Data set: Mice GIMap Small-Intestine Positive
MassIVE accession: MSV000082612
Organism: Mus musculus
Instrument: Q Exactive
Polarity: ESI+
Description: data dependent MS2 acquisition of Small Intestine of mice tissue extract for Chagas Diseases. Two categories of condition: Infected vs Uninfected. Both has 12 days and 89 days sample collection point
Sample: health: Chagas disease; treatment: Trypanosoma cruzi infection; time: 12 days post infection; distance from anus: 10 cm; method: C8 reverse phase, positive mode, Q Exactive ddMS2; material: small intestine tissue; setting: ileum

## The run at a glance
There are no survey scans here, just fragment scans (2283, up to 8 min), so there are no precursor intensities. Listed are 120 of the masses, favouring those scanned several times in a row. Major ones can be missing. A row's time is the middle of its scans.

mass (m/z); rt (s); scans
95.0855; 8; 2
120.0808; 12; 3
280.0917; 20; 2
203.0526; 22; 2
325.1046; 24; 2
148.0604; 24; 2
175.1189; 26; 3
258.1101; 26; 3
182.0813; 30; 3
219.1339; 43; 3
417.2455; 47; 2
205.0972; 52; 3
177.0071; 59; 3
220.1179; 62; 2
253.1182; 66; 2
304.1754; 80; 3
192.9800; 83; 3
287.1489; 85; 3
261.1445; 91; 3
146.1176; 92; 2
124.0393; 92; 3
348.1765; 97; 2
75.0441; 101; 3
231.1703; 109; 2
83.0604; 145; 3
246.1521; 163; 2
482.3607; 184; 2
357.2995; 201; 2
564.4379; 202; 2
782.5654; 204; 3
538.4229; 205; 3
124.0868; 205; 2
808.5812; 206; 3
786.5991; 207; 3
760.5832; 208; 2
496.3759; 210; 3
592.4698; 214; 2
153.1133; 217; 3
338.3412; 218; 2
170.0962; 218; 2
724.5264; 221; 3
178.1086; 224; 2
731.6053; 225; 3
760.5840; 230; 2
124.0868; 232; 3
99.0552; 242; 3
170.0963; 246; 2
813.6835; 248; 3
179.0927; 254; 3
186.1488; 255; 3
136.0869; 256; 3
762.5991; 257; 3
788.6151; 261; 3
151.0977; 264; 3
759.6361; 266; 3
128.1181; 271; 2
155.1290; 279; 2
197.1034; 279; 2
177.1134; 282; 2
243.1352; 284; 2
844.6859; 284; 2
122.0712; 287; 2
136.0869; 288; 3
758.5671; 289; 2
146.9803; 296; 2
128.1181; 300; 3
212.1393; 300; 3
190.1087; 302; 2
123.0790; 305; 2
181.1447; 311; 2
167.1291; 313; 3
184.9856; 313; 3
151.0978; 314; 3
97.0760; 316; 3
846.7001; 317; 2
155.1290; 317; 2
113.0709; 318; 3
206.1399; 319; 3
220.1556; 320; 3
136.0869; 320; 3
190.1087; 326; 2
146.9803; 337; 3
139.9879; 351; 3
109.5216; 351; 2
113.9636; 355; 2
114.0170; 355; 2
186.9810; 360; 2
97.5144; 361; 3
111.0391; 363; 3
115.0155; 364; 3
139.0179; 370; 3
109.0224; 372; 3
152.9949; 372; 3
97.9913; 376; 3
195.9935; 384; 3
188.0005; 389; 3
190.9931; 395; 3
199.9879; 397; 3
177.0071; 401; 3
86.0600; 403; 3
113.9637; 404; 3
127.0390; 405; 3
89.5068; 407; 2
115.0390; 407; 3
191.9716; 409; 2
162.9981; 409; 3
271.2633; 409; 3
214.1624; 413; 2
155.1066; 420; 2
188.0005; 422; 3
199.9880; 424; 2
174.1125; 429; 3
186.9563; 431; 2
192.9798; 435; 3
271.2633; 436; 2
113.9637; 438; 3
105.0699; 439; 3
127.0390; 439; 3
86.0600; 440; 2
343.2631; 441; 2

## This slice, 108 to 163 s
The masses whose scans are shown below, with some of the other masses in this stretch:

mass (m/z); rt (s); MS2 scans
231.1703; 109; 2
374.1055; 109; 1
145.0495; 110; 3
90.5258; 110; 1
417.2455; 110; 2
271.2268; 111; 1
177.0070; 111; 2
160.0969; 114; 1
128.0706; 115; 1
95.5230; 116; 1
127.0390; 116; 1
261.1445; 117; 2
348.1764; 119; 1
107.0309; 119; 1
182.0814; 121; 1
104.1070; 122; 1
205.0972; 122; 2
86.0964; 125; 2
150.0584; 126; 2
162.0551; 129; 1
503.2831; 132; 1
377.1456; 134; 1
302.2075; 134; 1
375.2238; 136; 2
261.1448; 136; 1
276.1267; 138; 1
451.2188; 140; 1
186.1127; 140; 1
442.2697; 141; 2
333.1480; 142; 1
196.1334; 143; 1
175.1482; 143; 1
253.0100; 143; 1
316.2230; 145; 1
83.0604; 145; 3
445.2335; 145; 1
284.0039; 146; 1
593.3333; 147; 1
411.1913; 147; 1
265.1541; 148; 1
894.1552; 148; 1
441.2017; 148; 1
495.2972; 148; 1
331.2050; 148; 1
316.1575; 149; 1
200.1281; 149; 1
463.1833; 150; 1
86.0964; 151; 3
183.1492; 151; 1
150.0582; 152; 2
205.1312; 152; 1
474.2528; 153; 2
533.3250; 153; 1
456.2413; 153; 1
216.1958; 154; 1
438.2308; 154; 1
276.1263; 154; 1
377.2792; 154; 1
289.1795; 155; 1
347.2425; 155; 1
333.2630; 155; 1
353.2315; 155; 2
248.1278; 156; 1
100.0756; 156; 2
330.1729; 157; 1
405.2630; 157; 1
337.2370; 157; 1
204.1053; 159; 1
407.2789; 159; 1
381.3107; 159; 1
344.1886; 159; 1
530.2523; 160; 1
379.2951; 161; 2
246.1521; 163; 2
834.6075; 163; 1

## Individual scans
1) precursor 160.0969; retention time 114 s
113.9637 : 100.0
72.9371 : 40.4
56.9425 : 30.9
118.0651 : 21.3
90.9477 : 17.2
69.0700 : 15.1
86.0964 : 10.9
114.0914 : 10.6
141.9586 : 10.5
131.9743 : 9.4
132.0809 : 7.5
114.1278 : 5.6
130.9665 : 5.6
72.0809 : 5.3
Likely formula C7H13NO3 ([M+H]+, ion C7H14NO3+). Much of the strong signal is not assigned to this ion.

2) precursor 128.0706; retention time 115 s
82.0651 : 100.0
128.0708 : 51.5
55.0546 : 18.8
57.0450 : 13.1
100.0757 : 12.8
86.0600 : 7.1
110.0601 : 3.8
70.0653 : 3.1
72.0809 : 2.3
Ion formula C6H10NO2+; adduct and structure open. Class: Carboxylic acids and derivatives.
Fragment ions:
  128.0708 C6H10NO2+ precursor
  100.0757 C5H10NO+ loss of CO
  86.0600 C4H8NO+ loss of C2H2O
  82.0651 C5H8N+ loss of CH2O2
  55.0546 C4H7+ loss of C2H3NO2

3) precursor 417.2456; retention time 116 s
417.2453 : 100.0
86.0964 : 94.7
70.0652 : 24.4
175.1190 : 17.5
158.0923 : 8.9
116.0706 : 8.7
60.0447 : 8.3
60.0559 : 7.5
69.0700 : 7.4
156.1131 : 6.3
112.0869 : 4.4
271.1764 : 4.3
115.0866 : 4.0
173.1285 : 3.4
Likely formula C17H32N6O6 ([M+H]+, ion C17H33N6O6+). Class: Polypeptides.
Fragment ions:
  417.2453 C17H33N6O6+ precursor
  271.1764 C12H23N4O3+
  175.1190 C6H15N4O2+
  158.0923 C6H12N3O2+
  156.1131 C7H14N3O+
  116.0706 C5H10NO2+
  115.0866 C5H11N2O+
  112.0869 C5H10N3+
  86.0964 C5H12N+
  70.0652 C4H8N+
  69.0700 C5H9+
  60.0447 C2H6NO+

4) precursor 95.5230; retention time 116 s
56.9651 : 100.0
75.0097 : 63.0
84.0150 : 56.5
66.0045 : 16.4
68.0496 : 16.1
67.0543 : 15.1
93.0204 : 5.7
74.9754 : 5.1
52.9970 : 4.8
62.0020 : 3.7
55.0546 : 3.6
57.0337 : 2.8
Unassigned.

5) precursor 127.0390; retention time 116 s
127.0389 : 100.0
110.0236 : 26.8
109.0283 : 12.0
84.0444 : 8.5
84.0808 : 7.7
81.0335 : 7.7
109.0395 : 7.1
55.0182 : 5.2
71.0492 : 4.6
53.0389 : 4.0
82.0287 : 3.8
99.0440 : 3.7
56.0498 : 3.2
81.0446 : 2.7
Losses from the precursor: H2O to 109.0283, CO to 99.0440, CH2O2 to 81.0335, C2H2O3 to 53.0389. Fragments with one fitting formula: 109.0283 C6H5O2+, 99.0440 C5H7O2+, 82.0287 C4H4NO+, 81.0446 C4H5N2+, 81.0335 C5H5O+, 71.0492 C4H7O+, 55.0182 C3H3O+, 53.0389 C4H5+.

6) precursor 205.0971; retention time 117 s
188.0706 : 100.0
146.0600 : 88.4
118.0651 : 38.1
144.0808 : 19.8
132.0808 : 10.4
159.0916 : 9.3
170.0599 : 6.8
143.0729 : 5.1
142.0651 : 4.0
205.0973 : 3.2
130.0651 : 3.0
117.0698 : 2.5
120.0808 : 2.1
Level 2: Tryptophan | C11H12N2O2 | [M+H]+ | NC(Cc1c[nH]c2ccccc12)C(=O)O. (Organoheterocyclic compounds / Indoles and derivatives).
Fragment ions:
  205.0973 C11H13N2O2+ precursor
  188.0706 C11H10NO2+ loss of NH3
  170.0599 C11H8NO+ loss of H2O + NH3
  159.0916 C10H11N2+ tryptophan immonium
  146.0600 C9H8NO+ loss of C2H5NO
  144.0808 C10H10N+ loss of CH3NO2
  142.0651 C10H8N+ loss of CH5NO2
  132.0808 C9H10N+ (piece *Cc1c[nH]c2ccccc12)
  130.0651 C9H8N+ indolylmethyl (quinolinium)
  118.0651 C8H8N+ (piece *c1c[nH]c2ccccc12)
  117.0698 C9H9+ loss of C2H4N2O2

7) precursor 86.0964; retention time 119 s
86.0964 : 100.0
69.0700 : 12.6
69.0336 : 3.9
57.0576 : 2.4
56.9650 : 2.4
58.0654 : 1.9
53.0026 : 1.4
Ion formula C5H12N+; adduct and structure open. May be an in-source fragment.
Fragment ions:
  86.0964 C5H12N+ precursor
  69.0700 C5H9+ loss of NH3
  58.0654 C3H8N+ loss of C2H4

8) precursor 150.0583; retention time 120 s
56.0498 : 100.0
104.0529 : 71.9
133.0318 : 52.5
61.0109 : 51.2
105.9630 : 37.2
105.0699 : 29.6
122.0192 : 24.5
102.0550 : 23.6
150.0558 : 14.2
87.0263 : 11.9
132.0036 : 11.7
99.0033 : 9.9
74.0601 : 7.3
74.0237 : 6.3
Tentative: Methionine (C5H11NO2S, [M+H]+), CSCCC(N)C(=O)O, or a close isomer. Belongs to Organic acids and derivatives > Carboxylic acids and derivatives.
Fragment ions:
  133.0318 C5H9O2S+ loss of NH3
  104.0529 C4H10NS+ loss of CH2O2
  102.0550 C4H8NO2+ loss of CH4S
  87.0263 C4H7S+ loss of CH5NO2
  74.0601 C3H8NO+ loss of C2H4OS
  74.0237 C2H4NO2+ loss of C3H8S
  61.0109 C2H5S+ loss of C3H7NO2
  56.0498 C3H6N+ loss of C2H6O2S

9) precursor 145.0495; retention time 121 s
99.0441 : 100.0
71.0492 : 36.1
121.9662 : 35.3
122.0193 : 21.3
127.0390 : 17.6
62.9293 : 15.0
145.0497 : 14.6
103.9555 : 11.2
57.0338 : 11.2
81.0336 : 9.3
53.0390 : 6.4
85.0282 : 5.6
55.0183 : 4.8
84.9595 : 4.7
Ion formula C6H9O4+; adduct and structure open.
Fragment ions:
  145.0497 C6H9O4+ precursor
  127.0390 C6H7O3+ loss of H2O
  99.0441 C5H7O2+ loss of CH2O2
  85.0282 C4H5O2+ loss of C2H4O2
  81.0336 C5H5O+ loss of CH2O2 + H2O
  71.0492 C4H7O+ loss of C2H2O3
  57.0338 C3H5O+ loss of C3H4O3
  55.0183 C3H3O+ loss of C3H6O3
  53.0390 C4H5+ loss of C2H4O4

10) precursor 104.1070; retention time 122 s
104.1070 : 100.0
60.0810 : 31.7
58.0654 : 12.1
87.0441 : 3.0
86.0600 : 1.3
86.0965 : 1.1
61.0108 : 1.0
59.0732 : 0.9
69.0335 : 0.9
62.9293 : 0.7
Best structure, with high confidence: Choline, C[N+](C)(C)CCO (C5H14NO, [M]+).
Fragment ions:
  104.1070 C5H14NO+ precursor
  60.0810 C3H10N+ protonated trimethylamine
  58.0654 C3H8N+ dimethyliminium
Structure candidates for C5H14NO [M]+, most likely first:
  Choline, C[N+](C)(C)CCO: 0.92
  something else: 0.08

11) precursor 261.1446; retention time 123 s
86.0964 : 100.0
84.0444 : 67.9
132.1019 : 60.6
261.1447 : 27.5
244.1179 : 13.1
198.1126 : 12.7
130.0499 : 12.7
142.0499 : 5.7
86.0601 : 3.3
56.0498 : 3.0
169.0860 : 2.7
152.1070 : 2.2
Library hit: gamma-Glutamylleucine; C11H20N2O5; [M+H]+; OC(=O)C(N)CCC(O)=NC(CC(C)C)C(=O)O. A positional isomer or stereoisomer could give the same spectrum.
Fragment ions:
  261.1447 C11H21N2O5+ precursor
  244.1179 C11H18NO5+ loss of NH3
  198.1126 C10H16NO3+ loss of CH5NO2
  169.0860 C9H13O3+ loss of C2H8N2O2
  152.1070 C9H14NO+
  142.0499 C6H8NO3+
  132.1019 C6H14NO2+
  130.0499 C5H8NO3+
  86.0964 C5H12N+
  86.0601 C4H8NO+
  84.0444 C4H6NO+
  56.0498 C3H6N+

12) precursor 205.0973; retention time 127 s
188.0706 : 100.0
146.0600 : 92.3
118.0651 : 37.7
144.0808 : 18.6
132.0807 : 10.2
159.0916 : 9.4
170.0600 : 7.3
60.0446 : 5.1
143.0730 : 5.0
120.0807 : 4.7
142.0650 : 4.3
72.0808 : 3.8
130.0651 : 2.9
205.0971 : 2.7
Putatively Tryptophan (C11H12N2O2, [M+H]+): NC(Cc1c[nH]c2ccccc12)C(=O)O. (Indoles and derivatives).
Fragment ions:
  205.0971 C11H13N2O2+ precursor
  188.0706 C11H10NO2+ loss of NH3
  170.0600 C11H8NO+ loss of H2O + NH3
  159.0916 C10H11N2+ tryptophan immonium
  146.0600 C9H8NO+ loss of C2H5NO
  144.0808 C10H10N+ loss of CH3NO2
  142.0650 C10H8N+ loss of CH5NO2
  132.0807 C9H10N+ (piece *Cc1c[nH]c2ccccc12)
  130.0651 C9H8N+ indolylmethyl (quinolinium)
  118.0651 C8H8N+ (piece *c1c[nH]c2ccccc12)

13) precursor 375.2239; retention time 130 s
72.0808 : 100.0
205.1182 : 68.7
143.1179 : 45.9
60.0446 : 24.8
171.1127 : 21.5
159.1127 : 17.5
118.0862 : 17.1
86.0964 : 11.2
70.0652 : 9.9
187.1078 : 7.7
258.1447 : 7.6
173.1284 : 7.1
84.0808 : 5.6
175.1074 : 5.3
Likely formula C16H30N4O6 ([M+H]+, ion C16H31N4O6+). Class: Polypeptides.
Fragment ions:
  258.1447 C11H20N3O4+
  205.1182 C8H17N2O4+
  187.1078 C8H15N2O3+
  175.1074 C7H15N2O3+
  173.1284 C8H17N2O2+
  171.1127 C8H15N2O2+
  159.1127 C7H15N2O2+
  143.1179 C7H15N2O+
  118.0862 C5H12NO2+
  86.0964 C5H12N+
  84.0808 C5H10N+
  72.0808 C4H10N+
  70.0652 C4H8N+
  60.0446 C2H6NO+

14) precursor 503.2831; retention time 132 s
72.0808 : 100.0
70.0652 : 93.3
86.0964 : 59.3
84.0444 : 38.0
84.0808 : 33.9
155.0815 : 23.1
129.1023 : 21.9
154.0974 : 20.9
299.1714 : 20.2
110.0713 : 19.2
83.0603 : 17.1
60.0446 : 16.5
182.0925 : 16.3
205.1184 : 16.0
Tentative composition C21H39N6O8+.
Fragment ions:
  299.1714 C13H23N4O4+
  205.1184 C8H17N2O4+
  182.0925 C8H12N3O2+
  155.0815 C7H11N2O2+
  154.0974 C7H12N3O+
  129.1023 C6H13N2O+
  110.0713 C5H8N3+
  86.0964 C5H12N+
  84.0808 C5H10N+
  84.0444 C4H6NO+
  83.0603 C4H7N2+
  72.0808 C4H10N+
  70.0652 C4H8N+
  60.0446 C2H6NO+
Structure candidates for C21H38N6O8 [M+H]+, most likely first:
  CC(NC(=O)C(N)CCC(N)=O)C(=O)NC(C(=O)NC(CO)C(=O)NC(C(=O)O)C(C)C)C(C)C (in silico): 0.15
  something else: 0.85

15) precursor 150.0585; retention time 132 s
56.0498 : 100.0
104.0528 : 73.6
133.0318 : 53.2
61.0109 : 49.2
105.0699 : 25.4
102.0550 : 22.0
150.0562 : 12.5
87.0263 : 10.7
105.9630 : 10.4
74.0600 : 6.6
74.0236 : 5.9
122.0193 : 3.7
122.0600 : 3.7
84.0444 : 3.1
Methionine, C5H11NO2S, [M+H]+, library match (level 2). SMILES CSCCC(N)C(=O)O.
Fragment ions:
  133.0318 C5H9O2S+ loss of NH3
  104.0528 C4H10NS+ loss of CH2O2
  102.0550 C4H8NO2+ loss of CH4S
  87.0263 C4H7S+ loss of CH5NO2
  84.0444 C4H6NO+
  74.0600 C3H8NO+ loss of C2H4OS
  74.0236 C2H4NO2+ loss of C3H8S
  61.0109 C2H5S+ loss of C3H7NO2
  56.0498 C3H6N+ loss of C2H6O2S

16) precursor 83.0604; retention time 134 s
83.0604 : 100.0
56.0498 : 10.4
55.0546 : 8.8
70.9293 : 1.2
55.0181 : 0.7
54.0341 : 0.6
Likely formula C4H6N2 ([M+H]+, ion C4H7N2+).
Fragment ions:
  83.0604 C4H7N2+ precursor
  56.0498 C3H6N+ loss of HCN
  54.0341 C3H4N+ loss of CH3N
Structure candidates for C4H6N2 [M+H]+, most likely first:
  Fomepizole, Cc1cn[nH]c1: 0.23
  4-methylimidazole, Cc1cnc[nH]1: 0.04
  something else: 0.73

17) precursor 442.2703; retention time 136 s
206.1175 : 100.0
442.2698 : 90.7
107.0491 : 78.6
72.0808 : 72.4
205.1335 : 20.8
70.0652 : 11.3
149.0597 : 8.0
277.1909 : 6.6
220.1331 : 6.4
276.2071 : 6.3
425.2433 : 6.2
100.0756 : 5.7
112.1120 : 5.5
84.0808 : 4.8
Likely formula C25H35N3O4 ([M+H]+, ion C25H36N3O4+). Class: Phenols.
Fragment ions:
  442.2698 C25H36N3O4+ precursor
  425.2433 C25H33N2O4+ loss of NH3
  277.1909 C16H25N2O2+
  276.2071 C16H26N3O+
  220.1331 C13H18NO2+
  206.1175 C12H16NO2+
  205.1335 C12H17N2O+
  149.0597 C9H9O2+
  112.1120 C7H14N+
  107.0491 C7H7O+
  100.0756 C5H10NO+
  84.0808 C5H10N+
  72.0808 C4H10N+
  70.0652 C4H8N+
Structure candidates for C25H35N3O4 [M+H]+, most likely first:
  NCCCCN(CCCNC(=O)CCc1ccc(O)cc1)C(=O)CCc1ccc(O)cc1 (in silico): 0.17
  O=C(CCc1ccc(O)cc1)NCCCCNCCCNC(=O)CCc1ccc(O)cc1 (in silico): 0.03
  something else: 0.80

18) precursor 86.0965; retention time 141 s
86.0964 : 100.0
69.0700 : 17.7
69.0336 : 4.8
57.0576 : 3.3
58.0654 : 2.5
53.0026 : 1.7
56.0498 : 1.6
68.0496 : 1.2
Ion formula C5H12N+; adduct and structure open. May be an in-source fragment.
Fragment ions:
  86.0964 C5H12N+ precursor
  69.0700 C5H9+ loss of NH3
  58.0654 C3H8N+ loss of C2H4
  56.0498 C3H6N+ loss of C2H6

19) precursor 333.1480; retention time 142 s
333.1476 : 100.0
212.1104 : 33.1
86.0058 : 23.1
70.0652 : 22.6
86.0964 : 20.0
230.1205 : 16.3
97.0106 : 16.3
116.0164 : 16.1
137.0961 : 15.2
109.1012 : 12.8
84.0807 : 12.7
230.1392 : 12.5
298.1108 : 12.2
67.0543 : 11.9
Tentative composition C14H25N2O5S+.
Fragment ions:
  333.1476 C14H25N2O5S+ precursor
  298.1108 C14H20NO4S+ loss of H2O + NH3
  230.1392 C11H20NO4+
  230.1205 C11H20NO2S+
  212.1104 C11H18NOS+
  137.0961 C9H13O+
  116.0164 C4H6NOS+
  109.1012 C8H13+
  97.0106 C5H5S+
  86.0964 C5H12N+
  86.0058 C3H4NS+
  84.0807 C5H10N+
  70.0652 C4H8N+
  67.0543 C5H7+

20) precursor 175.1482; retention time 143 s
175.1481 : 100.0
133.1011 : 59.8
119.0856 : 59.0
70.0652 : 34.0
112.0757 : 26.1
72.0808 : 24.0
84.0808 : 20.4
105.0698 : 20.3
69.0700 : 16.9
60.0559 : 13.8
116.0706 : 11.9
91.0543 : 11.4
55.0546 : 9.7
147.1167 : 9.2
Losses from the precursor: C2H4 to 147.1167, C3H6 to 133.1011, C4H8 to 119.0856. Fragments with one fitting formula: 147.1167 C11H15+, 133.1011 C10H13+, 119.0856 C9H11+, 105.0698 C8H9+, 91.0543 C7H7+, 69.0700 C5H9+, 55.0546 C4H7+. Often a marker: 91.0543 (benzyl or tropylium); isomers are possible.

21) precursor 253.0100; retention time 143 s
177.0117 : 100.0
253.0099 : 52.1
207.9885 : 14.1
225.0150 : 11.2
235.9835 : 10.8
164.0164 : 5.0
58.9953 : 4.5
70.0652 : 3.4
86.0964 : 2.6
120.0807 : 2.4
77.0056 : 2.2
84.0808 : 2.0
Tentatively Oc1ccc2nc(C3=NC(O)CS3)sc2c1 (C10H8N2O2S2, [M+H]+). Class: Benzothiazoles.
Fragment ions:
  253.0099 C10H9N2O2S2+ precursor
  235.9835 C10H6NO2S2+ loss of NH3
  225.0150 C9H9N2OS2+ loss of CO
  207.9885 C9H6NOS2+ loss of CH3NO
  177.0117 C8H5N2OS+ loss of C2H4OS
  164.0164 C8H6NOS+ loss of C2H3NOS
  58.9953 C2H3S+
Structure candidates for C10H8N2O2S2 [M+H]+, most likely first:
  Oc1ccc2nc(C3=NC(O)CS3)sc2c1: 0.63
  Oc1cccc2sc(C3=NC(O)CS3)nc12 (in silico): 0.03
  something else: 0.34

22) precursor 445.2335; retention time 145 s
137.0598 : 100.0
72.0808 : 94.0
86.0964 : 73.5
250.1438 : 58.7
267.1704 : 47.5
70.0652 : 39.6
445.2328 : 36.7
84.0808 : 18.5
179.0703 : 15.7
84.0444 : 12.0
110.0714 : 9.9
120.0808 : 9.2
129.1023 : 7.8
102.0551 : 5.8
Tentatively JBIR-94, COc1cc(CCC(=O)NCCCCNC(=O)CCc2ccc(O)c(OC)c2)ccc1O (C24H32N2O6, [M+H]+).
Fragment ions:
  445.2328 C24H33N2O6+ precursor
  267.1704 C14H23N2O3+
  250.1438 C14H20NO3+
  179.0703 C10H11O3+
  137.0598 C8H9O2+
  129.1023 C6H13N2O+
  120.0808 C8H10N+
  102.0551 C4H8NO2+
  86.0964 C5H12N+
  84.0808 C5H10N+
  84.0444 C4H6NO+
  72.0808 C4H10N+
  70.0652 C4H8N+
Structure candidates for C24H32N2O6 [M+H]+, most likely first:
  JBIR-94, COc1cc(CCC(=O)NCCCCNC(=O)CCc2ccc(O)c(OC)c2)ccc1O: 0.61
  COc1ccc(CCC(=O)NCCCCNC(=O)CCc2ccc(OC)c(O)c2)cc1O (in silico): 0.03
  something else: 0.36

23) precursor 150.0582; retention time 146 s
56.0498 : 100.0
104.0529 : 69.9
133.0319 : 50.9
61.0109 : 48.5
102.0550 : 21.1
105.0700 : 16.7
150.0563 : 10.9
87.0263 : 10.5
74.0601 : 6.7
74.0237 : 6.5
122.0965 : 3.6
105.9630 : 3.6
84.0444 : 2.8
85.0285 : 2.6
[M+H]+, C5H11NO2S, S(C)CCC(N)C(=O)O, Methionine [level 2]. (Carboxylic acids and derivatives).
Fragment ions:
  133.0319 C5H9O2S+ loss of NH3
  104.0529 C4H10NS+ loss of CH2O2
  102.0550 C4H8NO2+ loss of CH4S
  87.0263 C4H7S+ loss of CH5NO2
  85.0285 C4H5O2+
  84.0444 C4H6NO+
  74.0601 C3H8NO+ loss of C2H4OS
  74.0237 C2H4NO2+ loss of C3H8S
  61.0109 C2H5S+ loss of C3H7NO2
  56.0498 C3H6N+ loss of C2H6O2S

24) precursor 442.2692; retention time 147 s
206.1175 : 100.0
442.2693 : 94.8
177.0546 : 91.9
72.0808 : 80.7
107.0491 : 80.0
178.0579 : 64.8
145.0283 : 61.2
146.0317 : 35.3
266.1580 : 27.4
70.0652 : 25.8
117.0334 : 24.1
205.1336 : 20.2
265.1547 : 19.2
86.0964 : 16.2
Tentative composition C25H36N3O4+.
Fragment ions:
  442.2693 C25H36N3O4+ precursor
  265.1547 C14H21N2O3+
  206.1175 C12H16NO2+
  205.1336 C12H17N2O+
  177.0546 C10H9O3+
  145.0283 C9H5O2+
  117.0334 C8H5O+
  107.0491 C7H7O+
  86.0964 C5H12N+
  72.0808 C4H10N+
  70.0652 C4H8N+

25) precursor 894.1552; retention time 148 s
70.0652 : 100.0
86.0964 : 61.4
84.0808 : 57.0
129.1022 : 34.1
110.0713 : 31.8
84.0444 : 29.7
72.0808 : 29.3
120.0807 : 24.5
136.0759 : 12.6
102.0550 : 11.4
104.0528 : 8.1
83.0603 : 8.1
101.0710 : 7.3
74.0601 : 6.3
Fragments with one fitting formula: 136.0759 C8H10NO+, 129.1022 C6H13N2O+, 120.0807 C8H10N+, 110.0713 C5H8N3+, 102.0550 C4H8NO2+, 101.0710 C4H9N2O+, 86.0964 C5H12N+, 84.0808 C5H10N+, 84.0444 C4H6NO+, 83.0603 C4H7N2+, 74.0601 C3H8NO+, 72.0808 C4H10N+, 70.0652 C4H8N+. Often a marker: 120.0807 (phenylalanine immonium), 110.0713 (histidine immonium), 86.0964 (leucine or isoleucine immonium); isomers are possible.

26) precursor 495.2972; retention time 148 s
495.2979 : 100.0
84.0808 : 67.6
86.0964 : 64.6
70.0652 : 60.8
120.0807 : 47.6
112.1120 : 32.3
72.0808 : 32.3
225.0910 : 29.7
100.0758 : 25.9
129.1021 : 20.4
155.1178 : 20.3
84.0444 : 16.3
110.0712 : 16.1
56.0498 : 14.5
Likely formula C28H38N4O4 ([M+H]+, ion C28H39N4O4+).
Fragment ions:
  495.2979 C28H39N4O4+ precursor
  225.0910 C15H13O2+
  155.1178 C8H15N2O+
  129.1021 C6H13N2O+
  120.0807 C8H10N+
  112.1120 C7H14N+
  110.0712 C5H8N3+
  100.0758 C5H10NO+
  86.0964 C5H12N+
  84.0808 C5H10N+
  84.0444 C4H6NO+
  72.0808 C4H10N+
  70.0652 C4H8N+
  56.0498 C3H6N+
Structure candidates for C28H38N4O4 [M+H]+, most likely first:
  O=C1CC2NCCCNCCCCN(CCCN1)C(=O)CCc1ccc(O)c(c1)Oc1ccc2cc1 (in silico): 0.17
  something else: 0.83

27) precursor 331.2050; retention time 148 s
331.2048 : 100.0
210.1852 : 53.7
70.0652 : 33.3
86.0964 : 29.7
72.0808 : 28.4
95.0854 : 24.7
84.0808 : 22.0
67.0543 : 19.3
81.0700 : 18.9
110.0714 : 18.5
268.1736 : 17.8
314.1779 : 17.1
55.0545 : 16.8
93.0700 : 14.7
Likely formula C16H30N2O3S ([M+H]+, ion C16H31N2O3S+). A better scan would help confirm this.
Fragment ions:
  331.2048 C16H31N2O3S+ precursor
  314.1779 C16H28NO3S+ loss of NH3
  268.1736 C15H26NOS+ loss of CH5NO2
  210.1852 C13H24NO+
  95.0854 C7H11+
  93.0700 C7H9+
  86.0964 C5H12N+
  84.0808 C5H10N+
  81.0700 C6H9+
  72.0808 C4H10N+
  70.0652 C4H8N+
  67.0543 C5H7+
  55.0545 C4H7+

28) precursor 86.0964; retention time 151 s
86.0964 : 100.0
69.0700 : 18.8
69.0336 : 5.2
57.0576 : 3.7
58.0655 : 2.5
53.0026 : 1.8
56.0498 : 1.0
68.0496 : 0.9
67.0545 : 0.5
Ion formula C5H12N+; adduct and structure open.
Fragment ions:
  86.0964 C5H12N+ precursor
  69.0700 C5H9+ loss of NH3
  58.0655 C3H8N+ loss of C2H4
  56.0498 C3H6N+ loss of C2H6

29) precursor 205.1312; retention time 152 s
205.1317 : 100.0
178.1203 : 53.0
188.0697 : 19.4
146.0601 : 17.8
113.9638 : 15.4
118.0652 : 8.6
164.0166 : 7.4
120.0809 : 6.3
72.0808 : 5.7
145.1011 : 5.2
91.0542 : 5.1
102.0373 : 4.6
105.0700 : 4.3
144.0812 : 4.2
Tentative composition C10H18N2NaO+.
Fragment ions:
  205.1317 C10H18N2NaO+ precursor
  178.1203 C9H17NNaO+ loss of HCN
  120.0809 C8H10N+
  118.0652 C8H8N+
  105.0700 C8H9+
  91.0542 C7H7+
  72.0808 C4H10N+

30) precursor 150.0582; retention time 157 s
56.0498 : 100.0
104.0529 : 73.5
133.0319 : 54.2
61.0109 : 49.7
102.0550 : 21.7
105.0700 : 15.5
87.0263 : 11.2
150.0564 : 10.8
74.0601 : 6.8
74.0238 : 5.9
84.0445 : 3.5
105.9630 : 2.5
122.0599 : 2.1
Neutral formula C5H11NO2S ([M+H]+); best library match Methionine, SMILES CSCCC(N)C(=O)O.
Fragment ions:
  133.0319 C5H9O2S+ loss of NH3
  104.0529 C4H10NS+ loss of CH2O2
  102.0550 C4H8NO2+ loss of CH4S
  87.0263 C4H7S+ loss of CH5NO2
  84.0445 C4H6NO+
  74.0601 C3H8NO+ loss of C2H4OS
  74.0238 C2H4NO2+ loss of C3H8S
  61.0109 C2H5S+ loss of C3H7NO2
  56.0498 C3H6N+ loss of C2H6O2S

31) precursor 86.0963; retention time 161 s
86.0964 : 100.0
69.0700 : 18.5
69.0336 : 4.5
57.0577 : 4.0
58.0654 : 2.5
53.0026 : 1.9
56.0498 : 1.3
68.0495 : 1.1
Likely formula C5H11N ([M+H]+, ion C5H12N+).
Fragment ions:
  86.0964 C5H12N+ precursor
  69.0700 C5H9+ loss of NH3
  58.0654 C3H8N+ loss of C2H4
  56.0498 C3H6N+ loss of C2H6
Structure candidates for C5H11N [M+H]+, most likely first:
  pentan-2-imine, CCCC(C)=N: 0.05
  Piperidine, C1CCNCC1: 0.05
  something else: 0.90

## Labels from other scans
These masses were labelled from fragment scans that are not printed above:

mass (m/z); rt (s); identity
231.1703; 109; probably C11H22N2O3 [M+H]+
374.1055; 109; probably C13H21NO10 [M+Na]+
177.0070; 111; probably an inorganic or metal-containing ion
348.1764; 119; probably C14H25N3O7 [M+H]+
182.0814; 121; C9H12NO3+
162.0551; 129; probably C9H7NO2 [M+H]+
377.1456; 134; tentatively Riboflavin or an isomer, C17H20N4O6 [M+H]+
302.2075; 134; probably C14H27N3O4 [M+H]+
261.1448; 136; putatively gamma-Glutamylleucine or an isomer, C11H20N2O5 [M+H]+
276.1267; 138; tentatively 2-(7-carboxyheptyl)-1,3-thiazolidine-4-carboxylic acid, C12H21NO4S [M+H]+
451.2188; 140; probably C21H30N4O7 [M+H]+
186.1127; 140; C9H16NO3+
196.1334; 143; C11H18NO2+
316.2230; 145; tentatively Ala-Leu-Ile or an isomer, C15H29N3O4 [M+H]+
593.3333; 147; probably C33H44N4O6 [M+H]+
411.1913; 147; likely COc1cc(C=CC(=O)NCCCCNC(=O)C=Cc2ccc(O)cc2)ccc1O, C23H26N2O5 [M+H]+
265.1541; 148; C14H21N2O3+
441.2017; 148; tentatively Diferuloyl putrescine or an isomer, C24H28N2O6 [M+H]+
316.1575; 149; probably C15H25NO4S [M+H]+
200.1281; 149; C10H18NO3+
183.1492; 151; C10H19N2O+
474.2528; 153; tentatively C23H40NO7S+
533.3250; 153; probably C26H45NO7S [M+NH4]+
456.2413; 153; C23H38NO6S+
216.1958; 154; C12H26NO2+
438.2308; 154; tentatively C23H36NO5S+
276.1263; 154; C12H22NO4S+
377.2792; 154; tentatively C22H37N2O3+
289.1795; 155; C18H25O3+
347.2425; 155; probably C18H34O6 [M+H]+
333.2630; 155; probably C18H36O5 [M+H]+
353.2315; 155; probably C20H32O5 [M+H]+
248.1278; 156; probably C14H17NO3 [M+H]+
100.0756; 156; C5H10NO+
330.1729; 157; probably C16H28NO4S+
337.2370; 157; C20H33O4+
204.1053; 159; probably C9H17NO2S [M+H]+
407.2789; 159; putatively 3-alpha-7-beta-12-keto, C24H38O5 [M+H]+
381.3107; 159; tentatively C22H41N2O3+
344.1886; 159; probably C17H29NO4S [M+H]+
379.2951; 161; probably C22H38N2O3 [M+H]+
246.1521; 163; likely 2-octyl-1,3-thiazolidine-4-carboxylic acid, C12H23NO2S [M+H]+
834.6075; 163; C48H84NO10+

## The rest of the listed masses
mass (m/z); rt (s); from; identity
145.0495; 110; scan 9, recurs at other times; C6H9O4+ (perhaps background, or a peak's tail)
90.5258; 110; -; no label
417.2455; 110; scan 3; probably C17H32N6O6 [M+H]+
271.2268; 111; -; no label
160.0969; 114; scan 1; probably C7H13NO3 [M+H]+ (the spectrum may be mixed)
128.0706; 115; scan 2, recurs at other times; C6H10NO2+ (perhaps background, or a peak's tail)
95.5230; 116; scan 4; no label
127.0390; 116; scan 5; no label
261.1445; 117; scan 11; putatively gamma-Glutamylleucine or an isomer, C11H20N2O5 [M+H]+
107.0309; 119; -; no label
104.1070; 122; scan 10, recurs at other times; Choline, C5H14NO [M]+ (perhaps background, or a peak's tail)
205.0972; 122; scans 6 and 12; putatively Tryptophan, C11H12N2O2 [M+H]+
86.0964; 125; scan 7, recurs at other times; C5H12N+ (perhaps background, or a peak's tail)
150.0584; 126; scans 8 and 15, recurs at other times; putatively Methionine, C5H11NO2S [M+H]+ (perhaps background, or a peak's tail)
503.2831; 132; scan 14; tentatively C21H39N6O8+
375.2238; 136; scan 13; probably C16H30N4O6 [M+H]+
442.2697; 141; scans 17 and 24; probably C25H35N3O4 [M+H]+
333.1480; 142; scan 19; tentatively C14H25N2O5S+
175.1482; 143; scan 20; no label
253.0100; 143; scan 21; tentatively Oc1ccc2nc(C3=NC(O)CS3)sc2c1, C10H8N2O2S2 [M+H]+
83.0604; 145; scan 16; probably C4H6N2 [M+H]+
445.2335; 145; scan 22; tentatively JBIR-94, C24H32N2O6 [M+H]+
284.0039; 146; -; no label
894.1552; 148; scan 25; no label
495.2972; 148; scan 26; probably C28H38N4O4 [M+H]+
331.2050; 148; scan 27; probably C16H30N2O3S [M+H]+
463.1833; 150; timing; probably [M+Na]+ of the molecule that gives 441.2017 (tentatively Diferuloyl putrescine or an isomer)
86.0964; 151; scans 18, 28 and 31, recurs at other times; probably C5H11N [M+H]+ (perhaps background, or a peak's tail)
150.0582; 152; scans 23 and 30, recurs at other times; putatively Methionine, C5H11NO2S [M+H]+ (perhaps background, or a peak's tail)
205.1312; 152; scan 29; tentatively C10H18N2NaO+
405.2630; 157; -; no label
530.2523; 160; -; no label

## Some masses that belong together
- At 148 s, 2 masses probably come from one molecule, tentatively Diferuloyl putrescine or an isomer (C24H28N2O6): 441.2017 [M+H]+ and 463.1833 [M+Na]+.